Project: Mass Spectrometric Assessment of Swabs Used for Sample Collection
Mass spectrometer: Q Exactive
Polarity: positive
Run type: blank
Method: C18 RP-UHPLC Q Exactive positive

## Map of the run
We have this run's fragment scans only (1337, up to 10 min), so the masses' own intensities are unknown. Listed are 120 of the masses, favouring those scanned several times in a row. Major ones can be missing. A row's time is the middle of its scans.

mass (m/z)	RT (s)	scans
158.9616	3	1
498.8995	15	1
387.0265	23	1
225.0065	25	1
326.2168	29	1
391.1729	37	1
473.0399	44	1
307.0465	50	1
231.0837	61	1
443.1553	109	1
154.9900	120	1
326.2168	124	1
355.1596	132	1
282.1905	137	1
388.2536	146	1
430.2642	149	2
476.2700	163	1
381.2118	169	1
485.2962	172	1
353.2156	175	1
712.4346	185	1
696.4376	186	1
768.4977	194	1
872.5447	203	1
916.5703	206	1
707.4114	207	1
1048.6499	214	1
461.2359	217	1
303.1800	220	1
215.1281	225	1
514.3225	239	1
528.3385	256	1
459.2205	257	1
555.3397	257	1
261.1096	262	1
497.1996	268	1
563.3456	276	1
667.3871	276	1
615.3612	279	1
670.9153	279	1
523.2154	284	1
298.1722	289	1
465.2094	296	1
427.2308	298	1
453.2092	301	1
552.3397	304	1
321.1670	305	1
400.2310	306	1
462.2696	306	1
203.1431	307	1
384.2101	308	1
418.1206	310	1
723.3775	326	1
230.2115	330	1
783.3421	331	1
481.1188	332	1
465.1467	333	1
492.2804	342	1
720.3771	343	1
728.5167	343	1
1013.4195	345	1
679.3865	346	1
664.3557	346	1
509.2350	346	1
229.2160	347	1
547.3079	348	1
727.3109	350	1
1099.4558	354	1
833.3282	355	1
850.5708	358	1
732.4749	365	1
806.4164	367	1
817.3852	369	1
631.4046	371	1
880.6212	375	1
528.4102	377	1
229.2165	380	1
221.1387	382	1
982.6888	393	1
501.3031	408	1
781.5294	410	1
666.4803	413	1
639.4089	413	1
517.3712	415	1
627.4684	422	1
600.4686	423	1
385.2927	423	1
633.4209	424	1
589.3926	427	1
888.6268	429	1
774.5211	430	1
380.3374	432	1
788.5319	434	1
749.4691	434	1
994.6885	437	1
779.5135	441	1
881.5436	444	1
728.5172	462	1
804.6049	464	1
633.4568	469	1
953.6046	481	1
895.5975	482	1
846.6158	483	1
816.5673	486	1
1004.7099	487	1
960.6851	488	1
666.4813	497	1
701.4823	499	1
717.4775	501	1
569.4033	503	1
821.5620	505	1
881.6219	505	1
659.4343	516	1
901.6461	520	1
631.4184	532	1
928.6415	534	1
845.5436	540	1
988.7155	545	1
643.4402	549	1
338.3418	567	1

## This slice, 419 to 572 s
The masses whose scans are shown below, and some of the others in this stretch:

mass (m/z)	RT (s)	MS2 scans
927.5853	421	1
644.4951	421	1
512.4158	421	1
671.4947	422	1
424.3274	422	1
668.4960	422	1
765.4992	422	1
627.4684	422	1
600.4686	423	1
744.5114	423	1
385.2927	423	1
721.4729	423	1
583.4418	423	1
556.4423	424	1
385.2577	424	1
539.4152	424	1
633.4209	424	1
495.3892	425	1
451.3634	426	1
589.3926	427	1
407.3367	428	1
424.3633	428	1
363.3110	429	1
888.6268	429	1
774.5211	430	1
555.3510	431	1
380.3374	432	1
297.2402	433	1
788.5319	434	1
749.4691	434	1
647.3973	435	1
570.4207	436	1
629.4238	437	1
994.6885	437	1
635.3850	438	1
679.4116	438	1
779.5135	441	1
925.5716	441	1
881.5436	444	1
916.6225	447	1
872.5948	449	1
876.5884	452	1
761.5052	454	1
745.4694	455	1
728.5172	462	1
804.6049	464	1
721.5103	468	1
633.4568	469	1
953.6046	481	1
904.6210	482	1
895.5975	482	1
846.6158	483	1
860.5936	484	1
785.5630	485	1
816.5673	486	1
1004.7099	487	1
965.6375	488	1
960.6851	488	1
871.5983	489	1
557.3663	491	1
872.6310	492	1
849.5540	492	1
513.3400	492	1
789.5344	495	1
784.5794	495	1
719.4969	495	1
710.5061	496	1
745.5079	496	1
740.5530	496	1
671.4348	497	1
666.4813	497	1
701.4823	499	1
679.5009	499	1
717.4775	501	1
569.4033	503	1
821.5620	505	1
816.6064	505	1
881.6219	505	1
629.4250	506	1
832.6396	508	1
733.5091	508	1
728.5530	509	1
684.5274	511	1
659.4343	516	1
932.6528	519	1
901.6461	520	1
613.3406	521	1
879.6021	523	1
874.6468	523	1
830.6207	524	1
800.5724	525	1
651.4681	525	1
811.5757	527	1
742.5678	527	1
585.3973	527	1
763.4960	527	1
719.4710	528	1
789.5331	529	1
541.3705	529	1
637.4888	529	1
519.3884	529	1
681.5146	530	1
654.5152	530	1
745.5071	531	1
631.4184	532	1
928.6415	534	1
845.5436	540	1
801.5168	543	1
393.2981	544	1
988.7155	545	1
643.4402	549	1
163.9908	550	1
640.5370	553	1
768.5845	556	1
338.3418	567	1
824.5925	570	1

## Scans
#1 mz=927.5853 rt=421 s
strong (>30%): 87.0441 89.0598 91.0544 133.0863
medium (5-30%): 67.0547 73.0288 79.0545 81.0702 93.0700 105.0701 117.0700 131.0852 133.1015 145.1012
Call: By mass alone: 145.1012 C11H13+, 131.0852 C10H11+, 117.0700 C9H9+, 105.0701 C8H9+, 93.0700 C7H9+, 91.0544 C7H7+, 89.0598 C4H9O2+, 87.0441 C4H7O2+, 81.0702 C6H9+, 79.0545 C6H7+, 73.0288 C3H5O2+, 67.0547 C5H7+.

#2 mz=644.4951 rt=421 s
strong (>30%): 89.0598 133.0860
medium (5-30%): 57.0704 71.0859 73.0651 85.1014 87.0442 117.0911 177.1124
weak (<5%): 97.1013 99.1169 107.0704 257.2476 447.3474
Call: Tentatively CCCCCCCCCCCCOCCOCCOCCOCCOCCOCCOCCOCCOCCOCCO or a related isomer (C32H66O11, [M+NH4]+). Estimated probability 0.54.
Peak assignments:
  57.0704 C4H9+
  71.0859 C5H11+
  73.0651 C4H9O+
  85.1014 C6H13+
  87.0442 C4H7O2+
  89.0598 C4H9O2+
  117.0911 C6H13O2+

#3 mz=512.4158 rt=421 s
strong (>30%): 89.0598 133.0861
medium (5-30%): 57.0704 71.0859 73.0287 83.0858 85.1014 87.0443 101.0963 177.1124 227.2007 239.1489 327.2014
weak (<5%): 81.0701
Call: Tentatively Dodecylheptaglycol, CCCCCCCCCCCCOCCOCCOCCOCCOCCOCCOCCO or a related isomer (C26H54O8, [M+NH4]+). Estimated probability 0.53.
Peak assignments:
  57.0704 C4H9+
  71.0859 C5H11+
  73.0287 C3H5O2+
  81.0701 C6H9+
  83.0858 C6H11+
  85.1014 C6H13+
  87.0443 C4H7O2+
  89.0598 C4H9O2+
  101.0963 C6H13O+
  227.2007 C14H27O2+
  239.1489 C10H23O6+
  327.2014 C14H31O8+

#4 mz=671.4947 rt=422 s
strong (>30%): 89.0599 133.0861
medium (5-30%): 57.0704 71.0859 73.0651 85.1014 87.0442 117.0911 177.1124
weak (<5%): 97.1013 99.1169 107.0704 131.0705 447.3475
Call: Tentatively CCCCCCCCCCCCOCCOCCOCCOCCOCCOCCOCCOCCOCCOCCOCCO or a related isomer (C34H70O12, [M+H]+). Estimated probability 0.52. Class: Organooxygen compounds.
Peak assignments:
  57.0704 C4H9+
  71.0859 C5H11+
  73.0651 C4H9O+
  85.1014 C6H13+
  87.0442 C4H7O2+
  89.0599 C4H9O2+
  117.0911 C6H13O2+

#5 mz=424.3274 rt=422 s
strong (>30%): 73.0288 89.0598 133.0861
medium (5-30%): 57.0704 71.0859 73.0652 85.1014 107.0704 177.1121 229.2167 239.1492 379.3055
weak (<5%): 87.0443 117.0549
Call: Likely formula C21H42O7 ([M+NH4]+, ion C21H46NO7+). Estimated probability 0.82.
Peak assignments:
  57.0704 C4H9+
  71.0859 C5H11+
  73.0288 C3H5O2+
  73.0652 C4H9O+
  85.1014 C6H13+
  89.0598 C4H9O2+
  107.0704 C4H11O3+
  117.0549 C5H9O3+
  229.2167 C14H29O2+
  239.1492 C10H23O6+
  379.3055 C20H43O6+ loss of CH3NO
Ranked candidates for C21H42O7 [M+NH4]+:
  CCCCCCCCCCOCCOCCOCCOCCOCCOC=O (in silico) 17%
  other 83%

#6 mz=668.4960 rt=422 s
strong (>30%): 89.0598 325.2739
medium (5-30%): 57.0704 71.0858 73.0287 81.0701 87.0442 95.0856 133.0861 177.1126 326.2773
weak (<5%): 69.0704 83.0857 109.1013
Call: Likely formula C34H66O11 ([M+NH4]+, ion C34H70NO11+). Estimated probability 0.80.
Peak assignments:
  57.0704 C4H9+
  71.0858 C5H11+
  73.0287 C3H5O2+
  81.0701 C6H9+
  83.0857 C6H11+
  87.0442 C4H7O2+
  89.0598 C4H9O2+
  95.0856 C7H11+
  109.1013 C8H13+
  325.2739 C20H37O3+

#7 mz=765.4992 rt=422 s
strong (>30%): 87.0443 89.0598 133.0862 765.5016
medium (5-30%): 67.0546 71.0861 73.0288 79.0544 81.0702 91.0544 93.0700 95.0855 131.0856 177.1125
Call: By mass alone: 131.0856 C10H11+, 95.0855 C7H11+, 93.0700 C7H9+, 91.0544 C7H7+, 89.0598 C4H9O2+, 87.0443 C4H7O2+, 81.0702 C6H9+, 79.0544 C6H7+, 73.0288 C3H5O2+, 71.0861 C5H11+, 67.0546 C5H7+.

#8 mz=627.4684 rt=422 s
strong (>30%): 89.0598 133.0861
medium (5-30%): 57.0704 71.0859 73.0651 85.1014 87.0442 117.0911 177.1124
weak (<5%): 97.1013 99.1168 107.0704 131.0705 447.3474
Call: Appears at about the same time as scan 2, and together they fit one molecule, C32H66O11, as [M+NH4]+ there and [M+H]+ here. Tentatively CCCCCCCCCCCCOCCOCCOCCOCCOCCOCCOCCOCCOCCOCCO or a related isomer (C32H66O11, [M+H]+). Estimated probability 0.54.
Peak assignments:
  57.0704 C4H9+
  71.0859 C5H11+
  73.0651 C4H9O+
  85.1014 C6H13+
  87.0442 C4H7O2+
  89.0598 C4H9O2+
  117.0911 C6H13O2+

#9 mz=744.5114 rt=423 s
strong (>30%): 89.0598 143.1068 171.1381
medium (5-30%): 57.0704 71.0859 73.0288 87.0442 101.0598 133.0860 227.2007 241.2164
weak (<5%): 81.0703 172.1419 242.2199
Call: Tentatively CCCCCCCC(=O)OCCOCCOCCOCCOCCOCCOCCOCCOCCOCCOCCOC(=O)CCCCC or a related isomer (C36H70O14, [M+NH4]+). Estimated probability 0.51.
Peak assignments:
  57.0704 C4H9+
  71.0859 C5H11+
  73.0288 C3H5O2+
  81.0703 C6H9+
  87.0442 C4H7O2+
  89.0598 C4H9O2+
  101.0598 C5H9O2+
  143.1068 C8H15O2+
  171.1381 C10H19O2+
  227.2007 C14H27O2+
  241.2164 C15H29O2+
Ranked candidates for C36H70O14 [M+NH4]+:
  CCCCCCCC(=O)OCCOCCOCCOCCOCCOCCOCCOCCOCCOCCOCCOC(=O)CCCCC 20%
  CCCCCC(=O)OCCOCCOCCOCCOCCOCCOCCOCCOCCOCCOCCOC(=O)C(CC)CCCC 15%
  other 65%

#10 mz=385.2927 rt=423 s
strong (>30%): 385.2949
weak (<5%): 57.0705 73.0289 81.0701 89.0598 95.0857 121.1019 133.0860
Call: Tentatively 3,6,9,12-Tetraoxatetracosan-1-ol, CCCCCCCCCCCCOCCOCCOCCOCCO or a related isomer (C20H42O5, [M+Na]+). Estimated probability 0.57. Class: Organooxygen compounds. Another ion of the same compound would help confirm this.
Peak assignments:
  57.0705 C4H9+
  73.0289 C3H5O2+
  81.0701 C6H9+
  95.0857 C7H11+
  121.1019 C9H13+
  385.2949 C20H42NaO5+ precursor

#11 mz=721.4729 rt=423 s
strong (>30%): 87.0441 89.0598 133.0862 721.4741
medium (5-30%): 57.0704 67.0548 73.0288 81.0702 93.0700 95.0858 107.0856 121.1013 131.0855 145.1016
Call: Best ion formula, uncertain: C35H70NaO13+. Another ion of the same compound would help confirm this. Estimated probability 0.66.
Peak assignments:
  57.0704 C4H9+
  67.0548 C5H7+
  73.0288 C3H5O2+
  81.0702 C6H9+
  87.0441 C4H7O2+
  89.0598 C4H9O2+
  93.0700 C7H9+
  95.0858 C7H11+
  107.0856 C8H11+
  121.1013 C9H13+
  131.0855 C10H11+
  145.1016 C11H13+
  721.4741 C35H70NaO13+ precursor

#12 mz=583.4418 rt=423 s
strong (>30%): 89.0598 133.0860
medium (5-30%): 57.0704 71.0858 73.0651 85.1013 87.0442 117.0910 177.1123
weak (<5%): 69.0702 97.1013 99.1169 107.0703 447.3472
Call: Likely Polidocanol, CCCCCCCCCCCCOCCOCCOCCOCCOCCOCCOCCOCCOCCO or a close isomer (C30H62O10, [M+H]+). Estimated probability 0.87.
Peak assignments:
  57.0704 C4H9+
  71.0858 C5H11+
  73.0651 C4H9O+
  85.1013 C6H13+
  87.0442 C4H7O2+
  89.0598 C4H9O2+
  117.0910 C6H13O2+

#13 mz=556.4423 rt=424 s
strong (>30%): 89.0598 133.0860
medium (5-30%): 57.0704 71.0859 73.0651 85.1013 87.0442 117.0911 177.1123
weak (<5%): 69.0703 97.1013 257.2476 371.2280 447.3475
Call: Likely Octaethylene glycol monododecyl ether, CCCCCCCCCCCCOCCOCCOCCOCCOCCOCCOCCOCCO or a close isomer (C28H58O9, [M+NH4]+). Estimated probability 0.74.
Peak assignments:
  57.0704 C4H9+
  71.0859 C5H11+
  73.0651 C4H9O+
  85.1013 C6H13+
  87.0442 C4H7O2+
  89.0598 C4H9O2+
  117.0911 C6H13O2+

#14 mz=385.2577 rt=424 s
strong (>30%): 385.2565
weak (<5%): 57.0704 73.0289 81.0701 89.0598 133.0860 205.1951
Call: Best ion formula, uncertain: C19H38NaO6+. Another ion of the same compound would help confirm this. Estimated probability 0.60.
Peak assignments:
  57.0704 C4H9+
  73.0289 C3H5O2+
  81.0701 C6H9+
  89.0598 C4H9O2+
  205.1951 C15H25+
  385.2565 C19H38NaO6+ precursor

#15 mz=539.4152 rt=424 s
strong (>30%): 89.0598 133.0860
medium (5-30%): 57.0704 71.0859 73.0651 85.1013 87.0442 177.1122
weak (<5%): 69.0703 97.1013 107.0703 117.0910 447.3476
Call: Elutes with scan 13, and the two masses fit one molecule, C28H58O9, as [M+NH4]+ there and [M+H]+ here. Likely Octaethylene glycol monododecyl ether, CCCCCCCCCCCCOCCOCCOCCOCCOCCOCCOCCOCCO or a close isomer (C28H58O9, [M+H]+). Estimated probability 0.72.
Peak assignments:
  57.0704 C4H9+
  71.0859 C5H11+
  73.0651 C4H9O+
  85.1013 C6H13+
  87.0442 C4H7O2+
  89.0598 C4H9O2+
  117.0910 C6H13O2+

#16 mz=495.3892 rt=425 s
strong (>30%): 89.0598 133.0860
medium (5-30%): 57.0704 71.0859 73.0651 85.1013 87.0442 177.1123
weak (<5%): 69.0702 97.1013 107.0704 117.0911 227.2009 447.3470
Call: Comes out with scan 3, and the two masses fit one molecule, C26H54O8, as [M+NH4]+ there and [M+H]+ here. Tentatively Dodecylheptaglycol, CCCCCCCCCCCCOCCOCCOCCOCCOCCOCCOCCO or a related isomer (C26H54O8, [M+H]+). Estimated probability 0.51.
Peak assignments:
  57.0704 C4H9+
  71.0859 C5H11+
  73.0651 C4H9O+
  85.1013 C6H13+
  87.0442 C4H7O2+
  89.0598 C4H9O2+

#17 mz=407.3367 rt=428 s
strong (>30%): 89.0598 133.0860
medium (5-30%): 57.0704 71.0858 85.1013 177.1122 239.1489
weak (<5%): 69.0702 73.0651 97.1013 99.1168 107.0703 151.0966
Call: Putatively Laureth-5 (C22H46O6, [M+H]+): CCCCCCCCCCCCOCCOCCOCCOCCOCCO The spectrum does not place double bonds or branches.
Peak assignments:
  57.0704 C4H9+
  69.0702 C5H9+
  71.0858 C5H11+
  73.0651 C4H9O+
  85.1013 C6H13+
  97.1013 C7H13+
  99.1168 C7H15+
  151.0966 C6H15O4+
  239.1489 C10H23O6+

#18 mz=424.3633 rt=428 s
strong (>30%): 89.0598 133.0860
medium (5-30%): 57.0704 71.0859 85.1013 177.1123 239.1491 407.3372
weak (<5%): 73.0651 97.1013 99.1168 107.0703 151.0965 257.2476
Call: Comes out with scan 17, and the two masses fit one molecule, C22H46O6, as [M+H]+ there and [M+NH4]+ here. Tentatively Laureth-5, CCCCCCCCCCCCOCCOCCOCCOCCOCCO or a related isomer (C22H46O6, [M+NH4]+). Estimated probability 0.69.
Peak assignments:
  57.0704 C4H9+
  71.0859 C5H11+
  73.0651 C4H9O+
  85.1013 C6H13+
  239.1491 C10H23O6+
  407.3372 C22H47O6+ loss of NH3

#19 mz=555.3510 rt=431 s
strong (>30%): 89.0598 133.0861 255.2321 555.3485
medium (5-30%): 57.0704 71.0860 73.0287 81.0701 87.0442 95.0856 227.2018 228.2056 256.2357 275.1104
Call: By mass alone: 95.0856 C7H11+, 89.0598 C4H9O2+, 87.0442 C4H7O2+, 81.0701 C6H9+, 73.0287 C3H5O2+, 71.0860 C5H11+, 57.0704 C4H9+. Ranked ion formulas (unconfirmed): C30H51O9+, score 0.26; C28H52NaO9+, score 0.18.

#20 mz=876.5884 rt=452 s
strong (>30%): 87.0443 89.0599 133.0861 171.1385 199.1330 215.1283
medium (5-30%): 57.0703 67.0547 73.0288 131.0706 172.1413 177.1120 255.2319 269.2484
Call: By mass alone: 171.1385 C10H19O2+, 131.0706 C6H11O3+, 89.0599 C4H9O2+, 87.0443 C4H7O2+, 73.0288 C3H5O2+, 67.0547 C5H7+, 57.0703 C4H9+.

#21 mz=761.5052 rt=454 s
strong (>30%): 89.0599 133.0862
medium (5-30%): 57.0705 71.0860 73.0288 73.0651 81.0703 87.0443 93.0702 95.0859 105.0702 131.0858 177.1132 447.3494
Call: By mass alone: 131.0858 C10H11+, 105.0702 C8H9+, 95.0859 C7H11+, 93.0702 C7H9+, 89.0599 C4H9O2+, 87.0443 C4H7O2+, 81.0703 C6H9+, 73.0651 C4H9O+, 73.0288 C3H5O2+, 71.0860 C5H11+, 57.0705 C4H9+.

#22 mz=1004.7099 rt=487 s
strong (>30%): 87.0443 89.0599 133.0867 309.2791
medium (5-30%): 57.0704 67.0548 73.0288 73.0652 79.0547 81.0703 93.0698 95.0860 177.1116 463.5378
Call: By mass alone: 95.0860 C7H11+, 93.0698 C7H9+, 89.0599 C4H9O2+, 87.0443 C4H7O2+, 81.0703 C6H9+, 79.0547 C6H7+, 73.0652 C4H9O+, 73.0288 C3H5O2+, 67.0548 C5H7+, 57.0704 C4H9+.

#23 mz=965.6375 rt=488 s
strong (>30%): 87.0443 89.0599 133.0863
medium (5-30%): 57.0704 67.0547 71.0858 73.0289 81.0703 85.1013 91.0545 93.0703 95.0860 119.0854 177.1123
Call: By mass alone: 119.0854 C9H11+, 95.0860 C7H11+, 93.0703 C7H9+, 91.0545 C7H7+, 89.0599 C4H9O2+, 87.0443 C4H7O2+, 85.1013 C6H13+, 81.0703 C6H9+, 73.0289 C3H5O2+, 71.0858 C5H11+, 67.0547 C5H7+, 57.0704 C4H9+.

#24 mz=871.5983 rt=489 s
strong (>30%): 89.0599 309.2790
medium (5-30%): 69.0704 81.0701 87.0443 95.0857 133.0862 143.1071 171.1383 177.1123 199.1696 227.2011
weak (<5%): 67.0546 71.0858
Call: Best ion formula, uncertain: C44H87O16+. Another ion of the same compound would help confirm this. Estimated probability 0.77.
Peak assignments:
  67.0546 C5H7+
  69.0704 C5H9+
  71.0858 C5H11+
  81.0701 C6H9+
  87.0443 C4H7O2+
  89.0599 C4H9O2+
  95.0857 C7H11+
  143.1071 C8H15O2+
  171.1383 C10H19O2+
  199.1696 C12H23O2+
  227.2011 C14H27O2+
  309.2790 C20H37O2+

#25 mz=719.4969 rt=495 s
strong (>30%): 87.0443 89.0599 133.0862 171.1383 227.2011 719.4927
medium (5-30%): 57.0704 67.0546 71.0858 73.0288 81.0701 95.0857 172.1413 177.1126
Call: By mass alone: 171.1383 C10H19O2+, 95.0857 C7H11+, 89.0599 C4H9O2+, 87.0443 C4H7O2+, 81.0701 C6H9+, 73.0288 C3H5O2+, 71.0858 C5H11+, 67.0546 C5H7+, 57.0704 C4H9+. Ranked ion formulas (unconfirmed): C38H71O12+, score 0.15.

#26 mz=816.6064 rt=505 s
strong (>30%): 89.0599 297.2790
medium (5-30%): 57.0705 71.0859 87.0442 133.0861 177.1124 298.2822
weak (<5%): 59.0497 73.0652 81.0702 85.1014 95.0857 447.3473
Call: Likely formula C41H82O14 ([M+NH4]+, ion C41H86NO14+). Estimated probability 0.84.
Peak assignments:
  57.0705 C4H9+
  71.0859 C5H11+
  87.0442 C4H7O2+
  89.0599 C4H9O2+
  297.2790 C19H37O2+
Ranked candidates for C41H82O14 [M+NH4]+:
  CCCCCCCCCCCCCCCCC(=O)OCCOCCOCCOCCOCCOCCOCCOCCOCCOCCOCCOCCO (in silico) 13%
  other 87%

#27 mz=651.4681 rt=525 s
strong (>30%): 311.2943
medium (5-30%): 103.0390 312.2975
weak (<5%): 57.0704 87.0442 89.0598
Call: Tentatively CCCCCCCCCCCCCCCCCC(=O)OCCOCCOCCOCCOCCOCCOCCOCC(=O)O or a related isomer (C34H66O11, [M+H]+). Estimated probability 0.64.
Peak assignments:
  103.0390 C4H7O3+
  311.2943 C20H39O2+

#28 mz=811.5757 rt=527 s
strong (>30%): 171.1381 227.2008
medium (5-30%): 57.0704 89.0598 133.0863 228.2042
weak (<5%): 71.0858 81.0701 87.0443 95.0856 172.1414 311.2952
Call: Likely CCCCCCCCCCCC(=O)OCCOCCOCCOCCOCCOCCOCCOCCOCCOCCOCCOC(=O)CCCCCCC or a close isomer (C42H82O14, [M+H]+). Estimated probability 0.71.
Peak assignments:
  57.0704 C4H9+
  89.0598 C4H9O2+
  171.1381 C10H19O2+
  227.2008 C14H27O2+

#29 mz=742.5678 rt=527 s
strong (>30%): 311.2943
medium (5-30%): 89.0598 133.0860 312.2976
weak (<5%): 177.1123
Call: Tentatively CCCCCCCCCCCCCCCCCC(=O)OCCOCCOCCOCCOCCOCCOCCOCCOCCOCCO or a related isomer (C38H76O12, [M+NH4]+). Estimated probability 0.69.
Peak assignments:
  89.0598 C4H9O2+
  311.2943 C20H39O2+

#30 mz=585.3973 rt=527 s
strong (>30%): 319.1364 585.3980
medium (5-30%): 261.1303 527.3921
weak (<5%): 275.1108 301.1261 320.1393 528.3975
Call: Likely CCCCCCCCCCCCCCCCCC(=O)OCCOCCOCCOCCOCCOCC(=O)O or a close isomer (C30H58O9, [M+Na]+). Estimated probability 0.71.
Peak assignments:
  261.1303 C10H22NaO6+
  275.1108 C10H20NaO7+
  319.1364 C12H24NaO8+
  527.3921 C28H56NaO7+ loss of C2H2O2
  585.3980 C30H58NaO9+ precursor

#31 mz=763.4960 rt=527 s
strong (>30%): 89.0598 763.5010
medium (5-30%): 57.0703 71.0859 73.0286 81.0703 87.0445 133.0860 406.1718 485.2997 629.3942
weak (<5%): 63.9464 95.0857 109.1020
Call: Comes out with scan 29, and together they fit one molecule, C38H76O12, as [M+NH4]+ there and [M+K]+ here. From this scan alone: By mass alone: 109.1020 C8H13+, 95.0857 C7H11+, 89.0598 C4H9O2+, 87.0445 C4H7O2+, 81.0703 C6H9+, 73.0286 C3H5O2+, 71.0859 C5H11+, 57.0703 C4H9+.

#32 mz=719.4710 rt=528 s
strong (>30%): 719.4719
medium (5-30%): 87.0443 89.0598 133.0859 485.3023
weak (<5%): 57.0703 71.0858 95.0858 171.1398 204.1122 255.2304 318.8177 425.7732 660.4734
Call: Tentatively CCCCCCCCCCCCCCCCCC(=O)OCCOCCOCCOCCOCCOCCOCCOCCOCCO or a related isomer (C36H72O11, [M+K]+). Another ion of the same compound would help confirm this. Estimated probability 0.56.
Peak assignments:
  57.0703 C4H9+
  71.0858 C5H11+
  87.0443 C4H7O2+
  89.0598 C4H9O2+
  95.0858 C7H11+
  719.4719 C36H72KO11+ precursor

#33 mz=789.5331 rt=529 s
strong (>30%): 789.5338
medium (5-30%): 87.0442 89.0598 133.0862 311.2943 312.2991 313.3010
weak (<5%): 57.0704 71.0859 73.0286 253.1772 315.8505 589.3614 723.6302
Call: By mass alone: 89.0598 C4H9O2+, 87.0442 C4H7O2+, 73.0286 C3H5O2+, 71.0859 C5H11+, 57.0704 C4H9+.

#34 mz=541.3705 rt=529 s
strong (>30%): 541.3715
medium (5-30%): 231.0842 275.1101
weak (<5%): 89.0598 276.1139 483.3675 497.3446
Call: Likely CCCCCCCCCCCCCCCCCC(=O)OCCOCCOCCOCCOCC(=O)O or a close isomer (C28H54O8, [M+Na]+). Estimated probability 0.76. Class: Carboxylic acids and derivatives.
Peak assignments:
  231.0842 C8H16NaO6+
  275.1101 C10H20NaO7+
  541.3715 C28H54NaO8+ precursor

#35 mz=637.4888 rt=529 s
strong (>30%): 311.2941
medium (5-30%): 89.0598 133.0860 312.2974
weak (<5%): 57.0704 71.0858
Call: Tentatively CCCCCCCCCCCCCCCCCC(=O)OCCOCCOCCOCCOCCOCCOCCOCCO or a related isomer (C34H68O10, [M+H]+). Estimated probability 0.63. Class: Fatty Acyls.
Peak assignments:
  311.2941 C20H39O2+

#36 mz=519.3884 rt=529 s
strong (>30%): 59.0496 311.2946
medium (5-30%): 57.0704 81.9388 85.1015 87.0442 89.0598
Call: Appears at about the same time as scan 34, and the two masses fit one molecule, C28H54O8, as [M+Na]+ there and [M+H]+ here. Likely CCCCCCCCCCCCCCCCCC(=O)OCCOCCOCCOCCOCC(=O)O or a close isomer (C28H54O8, [M+H]+). Another ion of the same compound would help confirm this. Estimated probability 0.74.
Peak assignments:
  57.0704 C4H9+
  59.0496 C3H7O+
  85.1015 C6H13+
  87.0442 C4H7O2+
  311.2946 C20H39O2+

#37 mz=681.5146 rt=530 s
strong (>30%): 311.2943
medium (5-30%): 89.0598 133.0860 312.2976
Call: Comes out with scan 32, and together they fit one molecule, C36H72O11, as [M+K]+ there and [M+H]+ here. Tentatively CCCCCCCCCCCCCCCCCC(=O)OCCOCCOCCOCCOCCOCCOCCOCCOCCO or a related isomer (C36H72O11, [M+H]+). Estimated probability 0.68.
Peak assignments:
  89.0598 C4H9O2+
  311.2943 C20H39O2+

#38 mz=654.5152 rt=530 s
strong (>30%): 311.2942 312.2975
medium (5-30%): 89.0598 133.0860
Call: Comes out with scan 35, and the two masses fit one molecule, C34H68O10, as [M+H]+ there and [M+NH4]+ here. Likely CCCCCCCCCCCCCCCCCC(=O)OCCOCCOCCOCCOCCOCCOCCOCCO or a close isomer (C34H68O10, [M+NH4]+). Estimated probability 0.74.
Peak assignments:
  311.2942 C20H39O2+

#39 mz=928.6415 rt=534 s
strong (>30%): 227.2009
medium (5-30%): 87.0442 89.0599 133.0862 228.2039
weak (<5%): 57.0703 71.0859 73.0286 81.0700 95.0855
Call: By mass alone: 89.0599 C4H9O2+, 87.0442 C4H7O2+.

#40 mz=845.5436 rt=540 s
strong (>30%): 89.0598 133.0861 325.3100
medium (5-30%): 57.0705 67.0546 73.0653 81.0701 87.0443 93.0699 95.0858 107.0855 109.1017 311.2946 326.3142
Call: By mass alone: 109.1017 C8H13+, 107.0855 C8H11+, 95.0858 C7H11+, 93.0699 C7H9+, 89.0598 C4H9O2+, 87.0443 C4H7O2+, 81.0701 C6H9+, 73.0653 C4H9O+, 67.0546 C5H7+, 57.0705 C4H9+.

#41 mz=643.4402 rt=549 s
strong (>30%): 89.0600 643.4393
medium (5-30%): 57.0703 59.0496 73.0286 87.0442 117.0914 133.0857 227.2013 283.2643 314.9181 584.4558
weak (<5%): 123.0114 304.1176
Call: By mass alone: 117.0914 C6H13O2+, 89.0600 C4H9O2+, 87.0442 C4H7O2+, 73.0286 C3H5O2+, 59.0496 C3H7O+, 57.0703 C4H9+.

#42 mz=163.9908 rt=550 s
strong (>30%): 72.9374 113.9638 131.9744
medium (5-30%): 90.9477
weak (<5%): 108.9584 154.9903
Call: Reads as inorganic or metal-containing ion. Estimated probability 0.80.

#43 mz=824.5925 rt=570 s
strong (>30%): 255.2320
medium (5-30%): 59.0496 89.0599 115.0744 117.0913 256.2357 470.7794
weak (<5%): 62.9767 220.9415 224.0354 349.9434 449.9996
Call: By mass alone: 117.0913 C6H13O2+, 89.0599 C4H9O2+, 59.0496 C3H7O+.

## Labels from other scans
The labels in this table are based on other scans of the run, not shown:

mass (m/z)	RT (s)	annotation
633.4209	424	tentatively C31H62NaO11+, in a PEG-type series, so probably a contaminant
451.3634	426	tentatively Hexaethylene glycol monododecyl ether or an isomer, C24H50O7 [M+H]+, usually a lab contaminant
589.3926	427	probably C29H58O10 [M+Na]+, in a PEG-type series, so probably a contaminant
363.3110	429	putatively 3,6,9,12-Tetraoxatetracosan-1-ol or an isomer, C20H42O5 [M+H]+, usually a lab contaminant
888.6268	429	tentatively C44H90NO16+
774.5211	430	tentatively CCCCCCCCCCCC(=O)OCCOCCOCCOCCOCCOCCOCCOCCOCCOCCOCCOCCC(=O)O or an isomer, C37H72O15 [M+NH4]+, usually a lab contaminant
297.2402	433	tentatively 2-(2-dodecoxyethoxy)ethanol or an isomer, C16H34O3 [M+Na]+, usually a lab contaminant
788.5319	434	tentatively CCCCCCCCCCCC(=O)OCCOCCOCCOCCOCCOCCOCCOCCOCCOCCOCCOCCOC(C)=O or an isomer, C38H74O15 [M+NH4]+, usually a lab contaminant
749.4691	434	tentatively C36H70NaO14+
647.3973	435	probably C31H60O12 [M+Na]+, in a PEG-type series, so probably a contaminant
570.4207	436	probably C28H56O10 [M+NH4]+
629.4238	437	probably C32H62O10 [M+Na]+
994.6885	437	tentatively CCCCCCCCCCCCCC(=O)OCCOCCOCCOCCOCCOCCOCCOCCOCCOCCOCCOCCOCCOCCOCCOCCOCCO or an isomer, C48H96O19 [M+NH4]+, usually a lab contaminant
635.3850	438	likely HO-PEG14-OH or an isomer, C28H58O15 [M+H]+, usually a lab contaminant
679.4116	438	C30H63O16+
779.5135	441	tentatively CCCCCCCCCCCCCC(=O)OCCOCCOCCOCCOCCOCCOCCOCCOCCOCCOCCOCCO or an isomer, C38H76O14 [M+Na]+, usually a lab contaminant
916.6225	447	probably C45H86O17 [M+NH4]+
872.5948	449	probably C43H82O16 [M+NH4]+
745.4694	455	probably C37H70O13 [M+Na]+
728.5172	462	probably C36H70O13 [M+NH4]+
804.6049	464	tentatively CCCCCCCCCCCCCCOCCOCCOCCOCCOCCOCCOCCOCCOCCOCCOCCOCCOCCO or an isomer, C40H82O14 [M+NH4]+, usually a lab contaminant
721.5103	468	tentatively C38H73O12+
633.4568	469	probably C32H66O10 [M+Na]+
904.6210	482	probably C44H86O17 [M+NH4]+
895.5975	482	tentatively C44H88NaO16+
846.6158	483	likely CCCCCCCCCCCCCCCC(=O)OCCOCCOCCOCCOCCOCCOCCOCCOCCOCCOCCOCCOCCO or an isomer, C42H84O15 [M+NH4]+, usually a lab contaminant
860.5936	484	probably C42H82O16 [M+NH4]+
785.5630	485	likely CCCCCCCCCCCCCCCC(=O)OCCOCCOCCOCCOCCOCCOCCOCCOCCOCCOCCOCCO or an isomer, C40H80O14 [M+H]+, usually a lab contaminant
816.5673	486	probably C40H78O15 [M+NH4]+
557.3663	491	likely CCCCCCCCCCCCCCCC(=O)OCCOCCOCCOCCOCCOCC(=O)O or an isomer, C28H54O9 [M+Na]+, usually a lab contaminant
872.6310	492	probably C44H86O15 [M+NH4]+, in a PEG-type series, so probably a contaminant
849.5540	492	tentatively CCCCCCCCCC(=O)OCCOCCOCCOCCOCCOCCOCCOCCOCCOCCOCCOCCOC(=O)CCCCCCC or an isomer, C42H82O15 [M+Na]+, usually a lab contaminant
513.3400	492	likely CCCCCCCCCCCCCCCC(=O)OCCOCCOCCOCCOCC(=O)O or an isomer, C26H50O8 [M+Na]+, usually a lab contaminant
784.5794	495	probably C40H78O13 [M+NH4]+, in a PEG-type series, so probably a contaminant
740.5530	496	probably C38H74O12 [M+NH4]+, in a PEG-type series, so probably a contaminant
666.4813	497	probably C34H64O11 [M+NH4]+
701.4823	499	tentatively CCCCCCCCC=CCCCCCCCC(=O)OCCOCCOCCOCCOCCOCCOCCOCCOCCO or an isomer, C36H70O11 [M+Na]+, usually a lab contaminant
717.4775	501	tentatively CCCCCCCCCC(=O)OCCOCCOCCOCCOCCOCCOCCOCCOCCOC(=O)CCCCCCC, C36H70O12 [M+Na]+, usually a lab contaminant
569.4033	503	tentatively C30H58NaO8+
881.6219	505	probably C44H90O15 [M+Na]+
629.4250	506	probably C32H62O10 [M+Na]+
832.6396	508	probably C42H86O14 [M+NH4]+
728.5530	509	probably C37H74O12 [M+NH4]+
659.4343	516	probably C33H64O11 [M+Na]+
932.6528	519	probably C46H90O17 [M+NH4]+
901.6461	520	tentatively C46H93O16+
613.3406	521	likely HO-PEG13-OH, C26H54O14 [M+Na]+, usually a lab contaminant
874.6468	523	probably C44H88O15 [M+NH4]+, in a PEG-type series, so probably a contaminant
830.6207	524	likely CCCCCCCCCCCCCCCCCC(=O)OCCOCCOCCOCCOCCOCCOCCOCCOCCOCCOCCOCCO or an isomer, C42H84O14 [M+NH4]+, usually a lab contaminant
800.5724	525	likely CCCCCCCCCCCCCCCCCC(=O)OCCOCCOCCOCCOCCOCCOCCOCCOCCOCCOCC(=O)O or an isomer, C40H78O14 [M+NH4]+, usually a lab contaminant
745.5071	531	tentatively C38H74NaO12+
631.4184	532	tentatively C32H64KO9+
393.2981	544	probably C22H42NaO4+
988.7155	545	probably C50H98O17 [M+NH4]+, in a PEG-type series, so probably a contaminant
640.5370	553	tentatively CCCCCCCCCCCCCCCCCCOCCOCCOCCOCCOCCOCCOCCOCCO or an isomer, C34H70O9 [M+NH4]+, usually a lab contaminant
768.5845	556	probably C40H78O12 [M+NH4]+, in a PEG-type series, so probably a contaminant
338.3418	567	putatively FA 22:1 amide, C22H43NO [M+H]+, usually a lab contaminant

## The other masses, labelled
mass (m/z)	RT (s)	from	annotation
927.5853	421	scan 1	unassigned
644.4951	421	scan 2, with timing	probably [M+NH4]+ of the molecule that gives 627.4684 (tentatively CCCCCCCCCCCCOCCOCCOCCOCCOCCOCCOCCOCCOCCOCCO or an isomer), usually a lab contaminant
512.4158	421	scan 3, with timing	probably [M+NH4]+ of the molecule that gives 495.3892 (tentatively Dodecylheptaglycol or an isomer), usually a lab contaminant
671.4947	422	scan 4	tentatively CCCCCCCCCCCCOCCOCCOCCOCCOCCOCCOCCOCCOCCOCCOCCO or an isomer, C34H70O12 [M+H]+, usually a lab contaminant
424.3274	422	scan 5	probably C21H42O7 [M+NH4]+, in a PEG-type series, so probably a contaminant
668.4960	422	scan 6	probably C34H66O11 [M+NH4]+
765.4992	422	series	likely a PEG-type polymer or detergent, in a series 44.026 Da apart in neutral mass
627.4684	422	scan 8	tentatively CCCCCCCCCCCCOCCOCCOCCOCCOCCOCCOCCOCCOCCOCCO or an isomer, C32H66O11 [M+H]+, usually a lab contaminant
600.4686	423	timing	probably [M+NH4]+ of the molecule that gives 583.4418 (likely Polidocanol or an isomer), usually a lab contaminant
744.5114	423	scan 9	tentatively CCCCCCCC(=O)OCCOCCOCCOCCOCCOCCOCCOCCOCCOCCOCCOC(=O)CCCCC or an isomer, C36H70O14 [M+NH4]+, usually a lab contaminant
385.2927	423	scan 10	tentatively 3,6,9,12-Tetraoxatetracosan-1-ol or an isomer, C20H42O5 [M+Na]+, usually a lab contaminant
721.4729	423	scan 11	tentatively C35H70NaO13+, in a PEG-type series, so probably a contaminant
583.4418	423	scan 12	likely Polidocanol or an isomer, C30H62O10 [M+H]+, usually a lab contaminant
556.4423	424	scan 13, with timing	probably [M+NH4]+ of the molecule that gives 539.4152 (likely Octaethylene glycol monododecyl ether or an isomer), usually a lab contaminant
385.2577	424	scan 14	tentatively C19H38NaO6+
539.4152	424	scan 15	likely Octaethylene glycol monododecyl ether or an isomer, C28H58O9 [M+H]+, usually a lab contaminant
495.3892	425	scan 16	tentatively Dodecylheptaglycol or an isomer, C26H54O8 [M+H]+, usually a lab contaminant
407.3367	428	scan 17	putatively Laureth-5 or an isomer, C22H46O6 [M+H]+, usually a lab contaminant
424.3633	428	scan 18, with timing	probably [M+NH4]+ of the molecule that gives 407.3367 (putatively Laureth-5 or an isomer), usually a lab contaminant
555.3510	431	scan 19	unassigned
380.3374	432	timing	probably [M+NH4]+ of the molecule that gives 363.3110 (putatively 3,6,9,12-Tetraoxatetracosan-1-ol or an isomer), usually a lab contaminant
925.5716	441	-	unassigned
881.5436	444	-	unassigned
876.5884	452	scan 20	unassigned
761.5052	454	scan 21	unassigned
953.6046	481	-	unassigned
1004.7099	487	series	likely a PEG-type polymer or detergent, in a series 44.026 Da apart in neutral mass
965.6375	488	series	likely a PEG-type polymer or detergent, in a series 44.026 Da apart in neutral mass
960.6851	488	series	likely a PEG-type polymer or detergent, in a series 44.026 Da apart in neutral mass
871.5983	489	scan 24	tentatively C44H87O16+
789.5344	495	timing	probably [M+Na]+ of the molecule that gives 784.5794 (C40H78O13), in a PEG-type series, so probably a contaminant
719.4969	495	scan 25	unassigned
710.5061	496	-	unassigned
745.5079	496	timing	probably [M+Na]+ of the molecule that gives 740.5530 (C38H74O12), in a PEG-type series, so probably a contaminant
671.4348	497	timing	probably [M+Na]+ of the molecule that gives 666.4813 (C34H64O11)
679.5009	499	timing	probably [M+H]+ of the molecule that gives 701.4823 (C36H70O11), usually a lab contaminant
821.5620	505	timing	probably [M+Na]+ of the molecule that gives 816.6064 (C41H82O14)
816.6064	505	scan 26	probably C41H82O14 [M+NH4]+
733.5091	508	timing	probably [M+Na]+ of the molecule that gives 728.5530 (C37H74O12)
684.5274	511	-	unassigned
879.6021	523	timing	probably [M+Na]+ of the molecule that gives 874.6468 (C44H88O15), in a PEG-type series, so probably a contaminant
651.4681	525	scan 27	tentatively CCCCCCCCCCCCCCCCCC(=O)OCCOCCOCCOCCOCCOCCOCCOCC(=O)O or an isomer, C34H66O11 [M+H]+, usually a lab contaminant
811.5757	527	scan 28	likely CCCCCCCCCCCC(=O)OCCOCCOCCOCCOCCOCCOCCOCCOCCOCCOCCOC(=O)CCCCCCC or an isomer, C42H82O14 [M+H]+, usually a lab contaminant
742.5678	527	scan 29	tentatively CCCCCCCCCCCCCCCCCC(=O)OCCOCCOCCOCCOCCOCCOCCOCCOCCOCCO or an isomer, C38H76O12 [M+NH4]+, usually a lab contaminant
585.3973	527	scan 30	likely CCCCCCCCCCCCCCCCCC(=O)OCCOCCOCCOCCOCCOCC(=O)O or an isomer, C30H58O9 [M+Na]+, usually a lab contaminant
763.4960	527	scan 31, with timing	probably [M+K]+ of the molecule that gives 742.5678 (C38H76O12), usually a lab contaminant
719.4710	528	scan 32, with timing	probably [M+K]+ of the molecule that gives 681.5146 (C36H72O11), usually a lab contaminant
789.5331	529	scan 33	unassigned
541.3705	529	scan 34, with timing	probably [M+Na]+ of the molecule that gives 519.3884 (likely CCCCCCCCCCCCCCCCCC(=O)OCCOCCOCCOCCOCC(=O)O or an isomer), usually a lab contaminant
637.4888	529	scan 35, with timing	probably [M+H]+ of the molecule that gives 654.5152 (C34H68O10), usually a lab contaminant
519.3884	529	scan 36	likely CCCCCCCCCCCCCCCCCC(=O)OCCOCCOCCOCCOCC(=O)O or an isomer, C28H54O8 [M+H]+, usually a lab contaminant
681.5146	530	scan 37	tentatively CCCCCCCCCCCCCCCCCC(=O)OCCOCCOCCOCCOCCOCCOCCOCCOCCO or an isomer, C36H72O11 [M+H]+, usually a lab contaminant
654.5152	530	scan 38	likely CCCCCCCCCCCCCCCCCC(=O)OCCOCCOCCOCCOCCOCCOCCOCCO or an isomer, C34H68O10 [M+NH4]+, usually a lab contaminant
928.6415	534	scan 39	unassigned
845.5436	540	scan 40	unassigned
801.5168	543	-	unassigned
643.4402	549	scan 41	unassigned
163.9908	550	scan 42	probably an inorganic or metal-containing ion
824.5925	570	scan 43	unassigned

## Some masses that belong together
- At 422 s, 2 masses probably come from one molecule, tentatively CCCCCCCCCCCCOCCOCCOCCOCCOCCOCCOCCOCCOCCOCCO or an isomer (C32H66O11), usually a lab contaminant: 627.4684 [M+H]+ and 644.4951 [M+NH4]+.
- At 423 s, 2 masses probably come from one molecule, likely Polidocanol or an isomer (C30H62O10), usually a lab contaminant: 583.4418 [M+H]+ and 600.4686 [M+NH4]+.
- At 424 s, 2 masses probably come from one molecule, likely Octaethylene glycol monododecyl ether or an isomer (C28H58O9), usually a lab contaminant: 539.4152 [M+H]+ and 556.4423 [M+NH4]+.
- At 425 s, 2 masses probably come from one molecule, tentatively Dodecylheptaglycol or an isomer (C26H54O8), usually a lab contaminant: 495.3892 [M+H]+ and 512.4158 [M+NH4]+.
- At 428 s, 2 masses probably come from one molecule, putatively Laureth-5 or an isomer (C22H46O6), usually a lab contaminant: 407.3367 [M+H]+ and 424.3633 [M+NH4]+.
- At 429 s, 2 masses probably come from one molecule, putatively 3,6,9,12-Tetraoxatetracosan-1-ol or an isomer (C20H42O5), usually a lab contaminant: 363.3110 [M+H]+ and 380.3374 [M+NH4]+.
- At 495 s, 2 masses probably come from one molecule, C40H78O13, in a PEG-type series, so probably a contaminant: 784.5794 [M+NH4]+ and 789.5344 [M+Na]+.
- At 496 s, 2 masses probably come from one molecule, C38H74O12, in a PEG-type series, so probably a contaminant: 740.5530 [M+NH4]+ and 745.5079 [M+Na]+.
- At 497 s, 2 masses probably come from one molecule, C34H64O11: 666.4813 [M+NH4]+ and 671.4348 [M+Na]+.
- At 499 s, 2 masses probably come from one molecule, tentatively CCCCCCCCC=CCCCCCCCC(=O)OCCOCCOCCOCCOCCOCCOCCOCCOCCO or an isomer (C36H70O11), usually a lab contaminant: 701.4823 [M+Na]+ and 679.5009 [M+H]+.
- At 505 s, 2 masses probably come from one molecule, C41H82O14: 816.6064 [M+NH4]+ and 821.5620 [M+Na]+.
- At 509 s, 2 masses probably come from one molecule, C37H74O12: 728.5530 [M+NH4]+ and 733.5091 [M+Na]+.
- At 523 s, 2 masses probably come from one molecule, C44H88O15, in a PEG-type series, so probably a contaminant: 874.6468 [M+NH4]+ and 879.6021 [M+Na]+.
- At 527 s, 2 masses probably come from one molecule, tentatively CCCCCCCCCCCCCCCCCC(=O)OCCOCCOCCOCCOCCOCCOCCOCCOCCOCCO or an isomer (C38H76O12), usually a lab contaminant: 742.5678 [M+NH4]+ and 763.4960 [M+K]+.
- At 529 s, 2 masses probably come from one molecule, likely CCCCCCCCCCCCCCCCCC(=O)OCCOCCOCCOCCOCC(=O)O or an isomer (C28H54O8), usually a lab contaminant: 519.3884 [M+H]+ and 541.3705 [M+Na]+.
- At 530 s, 2 masses probably come from one molecule, tentatively CCCCCCCCCCCCCCCCCC(=O)OCCOCCOCCOCCOCCOCCOCCOCCOCCO or an isomer (C36H72O11), usually a lab contaminant: 681.5146 [M+H]+ and 719.4710 [M+K]+.
- At 530 s, 2 masses probably come from one molecule, likely CCCCCCCCCCCCCCCCCC(=O)OCCOCCOCCOCCOCCOCCOCCOCCO or an isomer (C34H68O10), usually a lab contaminant: 654.5152 [M+NH4]+ and 637.4888 [M+H]+.